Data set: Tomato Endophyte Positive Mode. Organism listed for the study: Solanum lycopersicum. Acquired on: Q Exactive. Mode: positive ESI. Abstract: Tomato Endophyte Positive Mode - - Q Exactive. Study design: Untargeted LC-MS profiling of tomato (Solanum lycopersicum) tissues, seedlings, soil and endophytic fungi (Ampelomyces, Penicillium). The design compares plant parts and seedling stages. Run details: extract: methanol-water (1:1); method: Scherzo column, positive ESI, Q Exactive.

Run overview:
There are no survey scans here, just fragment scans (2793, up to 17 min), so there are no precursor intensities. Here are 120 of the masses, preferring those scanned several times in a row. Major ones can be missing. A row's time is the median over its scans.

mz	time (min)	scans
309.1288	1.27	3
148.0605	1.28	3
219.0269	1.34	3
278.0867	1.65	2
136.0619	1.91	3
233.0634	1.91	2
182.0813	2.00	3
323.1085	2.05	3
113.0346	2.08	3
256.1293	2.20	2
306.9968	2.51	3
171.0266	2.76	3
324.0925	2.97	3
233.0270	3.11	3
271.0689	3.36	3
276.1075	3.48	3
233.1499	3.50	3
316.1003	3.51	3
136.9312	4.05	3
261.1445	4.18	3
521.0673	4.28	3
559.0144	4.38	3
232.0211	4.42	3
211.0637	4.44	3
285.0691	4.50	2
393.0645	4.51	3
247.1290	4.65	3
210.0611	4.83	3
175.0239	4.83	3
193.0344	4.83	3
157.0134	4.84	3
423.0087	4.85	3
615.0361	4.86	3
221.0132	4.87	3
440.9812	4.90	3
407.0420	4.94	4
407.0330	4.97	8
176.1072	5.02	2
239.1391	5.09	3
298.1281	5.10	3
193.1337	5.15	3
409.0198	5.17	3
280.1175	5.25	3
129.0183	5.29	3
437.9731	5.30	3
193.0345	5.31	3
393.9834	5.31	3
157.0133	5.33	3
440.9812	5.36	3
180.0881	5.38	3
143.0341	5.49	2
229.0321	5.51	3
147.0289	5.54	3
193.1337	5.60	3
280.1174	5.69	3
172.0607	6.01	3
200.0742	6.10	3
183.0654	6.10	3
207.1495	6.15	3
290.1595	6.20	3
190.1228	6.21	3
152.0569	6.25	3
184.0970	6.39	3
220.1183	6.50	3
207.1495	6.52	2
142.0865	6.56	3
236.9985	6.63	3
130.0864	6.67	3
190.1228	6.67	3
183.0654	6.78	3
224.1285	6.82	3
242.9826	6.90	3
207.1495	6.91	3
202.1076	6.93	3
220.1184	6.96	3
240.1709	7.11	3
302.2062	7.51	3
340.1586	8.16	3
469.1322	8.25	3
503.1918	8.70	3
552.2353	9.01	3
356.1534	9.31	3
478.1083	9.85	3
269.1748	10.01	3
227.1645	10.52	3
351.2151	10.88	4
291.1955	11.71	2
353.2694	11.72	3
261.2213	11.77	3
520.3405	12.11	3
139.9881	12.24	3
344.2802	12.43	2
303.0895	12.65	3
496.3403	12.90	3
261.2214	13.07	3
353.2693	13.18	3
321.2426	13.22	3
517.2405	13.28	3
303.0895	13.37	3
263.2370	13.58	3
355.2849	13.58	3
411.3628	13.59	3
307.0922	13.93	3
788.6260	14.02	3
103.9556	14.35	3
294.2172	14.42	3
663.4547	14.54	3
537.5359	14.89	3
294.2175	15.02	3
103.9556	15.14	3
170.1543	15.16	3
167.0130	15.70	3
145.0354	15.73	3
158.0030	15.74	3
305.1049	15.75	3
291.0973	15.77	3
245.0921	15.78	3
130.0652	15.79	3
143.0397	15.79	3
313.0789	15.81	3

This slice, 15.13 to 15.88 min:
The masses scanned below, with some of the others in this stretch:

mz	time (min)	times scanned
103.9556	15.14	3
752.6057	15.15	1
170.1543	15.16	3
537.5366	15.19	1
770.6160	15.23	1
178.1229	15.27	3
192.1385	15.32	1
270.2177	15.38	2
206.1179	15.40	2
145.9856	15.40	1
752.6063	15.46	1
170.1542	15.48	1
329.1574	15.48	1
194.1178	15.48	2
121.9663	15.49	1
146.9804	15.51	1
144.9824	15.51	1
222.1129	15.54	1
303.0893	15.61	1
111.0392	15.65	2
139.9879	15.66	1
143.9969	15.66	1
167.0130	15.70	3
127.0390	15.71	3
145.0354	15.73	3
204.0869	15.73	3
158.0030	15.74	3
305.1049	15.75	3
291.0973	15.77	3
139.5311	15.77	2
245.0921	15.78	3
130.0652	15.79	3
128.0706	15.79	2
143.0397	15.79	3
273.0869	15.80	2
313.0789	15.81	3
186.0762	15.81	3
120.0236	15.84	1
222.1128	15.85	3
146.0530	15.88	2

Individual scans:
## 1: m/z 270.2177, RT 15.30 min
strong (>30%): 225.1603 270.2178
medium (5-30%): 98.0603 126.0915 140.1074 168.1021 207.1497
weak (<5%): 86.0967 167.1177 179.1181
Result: C14H28N3O2+; most likely C14H27N3O2 as [M+H]+. No structure assigned.
Peaks: 98.0603: C5H8NO+; 126.0915: C7H12NO+; 140.1074: C8H14NO+; 168.1021: C9H14NO2+; 207.1497: C12H19N2O+; 225.1603: C12H21N2O2+ (C2H7N lost); 270.2178: C14H28N3O2+ (precursor)

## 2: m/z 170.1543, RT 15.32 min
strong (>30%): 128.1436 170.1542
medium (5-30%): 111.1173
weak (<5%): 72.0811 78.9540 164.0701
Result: C10H20NO+; most likely C10H19NO as [M+H]+. No structure assigned.
Peaks: 111.1173: C8H15+ (C2H5NO lost); 128.1436: C8H18N+ (C2H2O lost); 170.1542: C10H20NO+ (precursor)

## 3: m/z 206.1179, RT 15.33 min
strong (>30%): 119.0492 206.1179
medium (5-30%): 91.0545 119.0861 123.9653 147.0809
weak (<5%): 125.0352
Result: Composition C12H16NO2+; not identified further.
Peaks: 91.0545: C7H7+; 119.0492: C8H7O+ (C4H9NO lost); 119.0861: C9H11+ (C3H5NO2 lost); 147.0809: C10H11O+ (C2H5NO lost); 206.1179: C12H16NO2+ (precursor)

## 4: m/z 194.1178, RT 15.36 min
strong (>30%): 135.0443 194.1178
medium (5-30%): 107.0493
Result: Composition C11H16NO2+; not identified further.
Peaks: 107.0493: C7H7O+ (C4H9NO lost); 135.0443: C8H7O2+ (C3H9N lost); 194.1178: C11H16NO2+ (precursor)

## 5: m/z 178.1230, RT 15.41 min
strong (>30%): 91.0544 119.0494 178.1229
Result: Composition C11H16NO+; not identified further.
Chance of each structure for C11H16NO [M]+: trimethyl(phenacyl)azanium, C[N+](C)(C)CC(=O)c1ccccc1, p=0.28; (2-formylphenyl)methyl-trimethylazanium, C[N+](C)(C)Cc1ccccc1C=O, p=0.18; [(E)-2-(4-hydroxyphenyl)ethenyl]-trimethylazanium, C[N+](C)(C)C=Cc1ccc(O)cc1, p=0.13; trimethyl-(4-methylbenzoyl)azanium, Cc1ccc(C(=O)[N+](C)(C)C)cc1, p=0.05; none of these, p=0.36
Peaks: 91.0544: C7H7+ (C4H9NO lost); 119.0494: C8H7O+ (C3H9N lost); 178.1229: C11H16NO+ (precursor)

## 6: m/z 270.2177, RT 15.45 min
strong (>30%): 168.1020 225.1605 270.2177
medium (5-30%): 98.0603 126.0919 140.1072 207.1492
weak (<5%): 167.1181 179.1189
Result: C14H28N3O2+; most likely C14H27N3O2 as [M+H]+. No structure assigned.
Peaks: 98.0603: C5H8NO+; 126.0919: C7H12NO+; 140.1072: C8H14NO+; 168.1020: C9H14NO2+; 207.1492: C12H19N2O+; 225.1605: C12H21N2O2+ (C2H7N lost); 270.2177: C14H28N3O2+ (precursor)

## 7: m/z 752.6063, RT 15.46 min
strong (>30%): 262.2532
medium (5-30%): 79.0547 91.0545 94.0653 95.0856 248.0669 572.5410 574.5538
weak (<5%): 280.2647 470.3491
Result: Best ion formula, uncertain: C44H82NO8+. Likely class: Sphingolipids.
Peaks: 79.0547: C6H7+; 91.0545: C7H7+; 94.0653: C6H8N+; 95.0856: C7H11+; 262.2532: C18H32N+; 280.2647: C18H34NO+; 470.3491: C26H48NO6+; 572.5410: C38H70NO2+

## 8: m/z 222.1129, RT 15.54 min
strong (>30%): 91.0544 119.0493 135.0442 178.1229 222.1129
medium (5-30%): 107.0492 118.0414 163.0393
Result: Composition C12H16NO3+; not identified further.
Peaks: 91.0544: C7H7+; 107.0492: C7H7O+; 118.0414: C8H6O+•; 119.0493: C8H7O+; 135.0442: C8H7O2+ (C4H9NO lost); 163.0393: C9H7O3+ (C3H9N lost); 178.1229: C11H16NO+ (CO2 lost); 222.1129: C12H16NO3+ (precursor)

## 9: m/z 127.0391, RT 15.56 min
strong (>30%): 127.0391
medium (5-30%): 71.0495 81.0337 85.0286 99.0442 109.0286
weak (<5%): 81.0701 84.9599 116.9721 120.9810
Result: Composition C6H7O3+; not identified further.
Peaks: 71.0495: C4H7O+ (C2O2 lost); 81.0337: C5H5O+ (CH2O2 lost); 85.0286: C4H5O2+ (C2H2O lost); 99.0442: C5H7O2+ (CO lost); 109.0286: C6H5O2+ (H2O lost); 127.0391: C6H7O3+ (precursor)

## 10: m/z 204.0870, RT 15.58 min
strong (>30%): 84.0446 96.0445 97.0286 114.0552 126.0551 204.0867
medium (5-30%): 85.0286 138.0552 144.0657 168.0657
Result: Composition C8H14NO5+; not identified further. Likely class: Organooxygen compounds.
Peaks: 84.0446: C4H6NO+; 85.0286: C4H5O2+; 96.0445: C5H6NO+; 97.0286: C5H5O2+; 114.0552: C5H8NO2+ (C3H6O3 lost); 126.0551: C6H8NO2+ (C2H6O3 lost); 138.0552: C7H8NO2+; 144.0657: C6H10NO3+ (C2H4O2 lost); 168.0657: C8H10NO3+ (2 H2O lost); 204.0867: C8H14NO5+ (precursor)

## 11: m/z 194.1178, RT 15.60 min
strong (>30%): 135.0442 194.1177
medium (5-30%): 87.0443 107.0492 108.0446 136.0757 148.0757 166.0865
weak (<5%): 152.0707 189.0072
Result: Composition C11H16NO2+; not identified further.
Chance of each structure: isoproterenol, CC(C)NCC(O)c1ccc(O)c(O)c1 as [M+H-H2O]+, p=0.14; 2-phenyl-2-(propan-2-ylamino)acetic acid, CC(C)NC(C(=O)O)c1ccccc1 as [M+H]+, p=0.06; (4-carboxyphenyl)methyl-trimethylazanium, C[N+](C)(C)Cc1ccc(C(=O)O)cc1 as [M]+, p=0.05; 2-phenyl-2-(propylamino)acetic acid, CCCNC(C(=O)O)c1ccccc1 as [M+H]+, p=0.04; none of these, p=0.71
Peaks: 87.0443: C4H7O2+; 107.0492: C7H7O+ (C4H9NO lost); 108.0446: C6H6NO+ (C5H10O lost); 135.0442: C8H7O2+ (C3H9N lost); 136.0757: C8H10NO+ (C3H6O lost); 148.0757: C9H10NO+ (C2H6O lost); 152.0707: C8H10NO2+ (C3H6 lost); 166.0865: C9H12NO2+ (C2H4 lost); 194.1177: C11H16NO2+ (precursor)

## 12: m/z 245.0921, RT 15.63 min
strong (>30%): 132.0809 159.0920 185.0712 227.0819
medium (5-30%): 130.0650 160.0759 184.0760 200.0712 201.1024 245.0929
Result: Composition C13H13N2O3+; not identified further.
Peaks: 130.0650: C9H8N+; 132.0809: C9H10N+; 159.0920: C10H11N2+ (C3H2O3 lost); 160.0759: C10H10NO+ (C3H3NO2 lost); 184.0760: C12H10NO+ (CH3NO2 lost); 185.0712: C11H9N2O+ (C2H4O2 lost); 200.0712: C12H10NO2+ (CH3NO lost); 201.1024: C12H13N2O+ (CO2 lost); 227.0819: C13H11N2O2+ (H2O lost); 245.0929: C13H13N2O3+ (precursor)

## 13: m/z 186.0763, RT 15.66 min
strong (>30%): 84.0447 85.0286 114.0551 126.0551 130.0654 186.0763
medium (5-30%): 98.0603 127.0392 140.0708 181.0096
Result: Composition C8H12NO4+; not identified further.
Peaks: 84.0447: C4H6NO+; 85.0286: C4H5O2+; 98.0603: C5H8NO+ (C3H4O3 lost); 114.0551: C5H8NO2+ (C3H4O2 lost); 126.0551: C6H8NO2+ (C2H4O2 lost); 127.0392: C6H7O3+ (C2H5NO lost); 140.0708: C7H10NO2+ (CH2O2 lost); 186.0763: C8H12NO4+ (precursor)

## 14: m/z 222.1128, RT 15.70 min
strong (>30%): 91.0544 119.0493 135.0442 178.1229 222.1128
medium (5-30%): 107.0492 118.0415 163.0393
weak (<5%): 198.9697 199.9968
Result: Composition C12H16NO3+; not identified further.
Peaks: 91.0544: C7H7+; 107.0492: C7H7O+; 118.0415: C8H6O+•; 119.0493: C8H7O+; 135.0442: C8H7O2+ (C4H9NO lost); 163.0393: C9H7O3+ (C3H9N lost); 178.1229: C11H16NO+ (CO2 lost); 222.1128: C12H16NO3+ (precursor)

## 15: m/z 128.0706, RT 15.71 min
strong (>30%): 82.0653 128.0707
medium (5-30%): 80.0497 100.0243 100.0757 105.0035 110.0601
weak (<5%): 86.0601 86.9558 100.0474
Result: Composition C6H10NO2+; not identified further.
Peaks: 80.0497: C5H6N+ (CH4O2 lost); 82.0653: C5H8N+ (CH2O2 lost); 86.0601: C4H8NO+ (C2H2O lost); 100.0757: C5H10NO+ (CO lost); 110.0601: C6H8NO+ (H2O lost); 128.0707: C6H10NO2+ (precursor)

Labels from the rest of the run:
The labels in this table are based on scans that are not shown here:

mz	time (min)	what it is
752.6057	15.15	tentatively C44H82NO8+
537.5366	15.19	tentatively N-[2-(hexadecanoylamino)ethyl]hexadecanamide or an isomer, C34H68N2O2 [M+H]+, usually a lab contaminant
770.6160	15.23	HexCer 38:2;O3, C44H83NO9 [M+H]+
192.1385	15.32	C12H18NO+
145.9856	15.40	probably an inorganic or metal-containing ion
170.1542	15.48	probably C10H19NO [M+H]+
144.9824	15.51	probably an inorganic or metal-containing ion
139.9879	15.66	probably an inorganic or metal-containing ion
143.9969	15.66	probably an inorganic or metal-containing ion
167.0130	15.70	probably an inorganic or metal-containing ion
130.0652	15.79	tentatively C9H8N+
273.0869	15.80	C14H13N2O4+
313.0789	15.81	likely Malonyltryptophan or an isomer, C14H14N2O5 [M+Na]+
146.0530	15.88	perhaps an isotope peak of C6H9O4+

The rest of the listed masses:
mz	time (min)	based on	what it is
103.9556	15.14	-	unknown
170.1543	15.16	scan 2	probably C10H19NO [M+H]+
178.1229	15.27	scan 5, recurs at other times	C11H16NO+ (perhaps background, or a peak's tail)
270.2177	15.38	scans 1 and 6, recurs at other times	probably C14H27N3O2 [M+H]+ (perhaps background, or a peak's tail)
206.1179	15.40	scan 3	C12H16NO2+
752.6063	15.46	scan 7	tentatively C44H82NO8+
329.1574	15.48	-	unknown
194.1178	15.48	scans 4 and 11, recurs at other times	C11H16NO2+ (perhaps background, or a peak's tail)
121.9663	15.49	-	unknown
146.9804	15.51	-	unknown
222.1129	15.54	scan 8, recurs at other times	C12H16NO3+ (perhaps background, or a peak's tail)
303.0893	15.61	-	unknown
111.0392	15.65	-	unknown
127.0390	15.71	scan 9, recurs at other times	C6H7O3+ (perhaps background, or a peak's tail)
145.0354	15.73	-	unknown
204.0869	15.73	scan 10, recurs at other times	C8H14NO5+ (perhaps background, or a peak's tail)
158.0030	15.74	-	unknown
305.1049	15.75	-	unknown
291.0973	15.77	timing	probably [M+H]+ of the molecule that gives 313.0789 (likely Malonyltryptophan or an isomer)
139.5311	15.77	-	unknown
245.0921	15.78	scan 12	C13H13N2O3+
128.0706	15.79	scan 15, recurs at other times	C6H10NO2+ (perhaps background, or a peak's tail)
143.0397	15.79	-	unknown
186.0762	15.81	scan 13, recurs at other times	C8H12NO4+ (perhaps background, or a peak's tail)
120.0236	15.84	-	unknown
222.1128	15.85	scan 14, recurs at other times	C12H16NO3+ (perhaps background, or a peak's tail)

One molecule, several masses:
- At 15.81 min, 2 masses probably come from one molecule, likely Malonyltryptophan or an isomer (C14H14N2O5): 313.0789 [M+Na]+ and 291.0973 [M+H]+.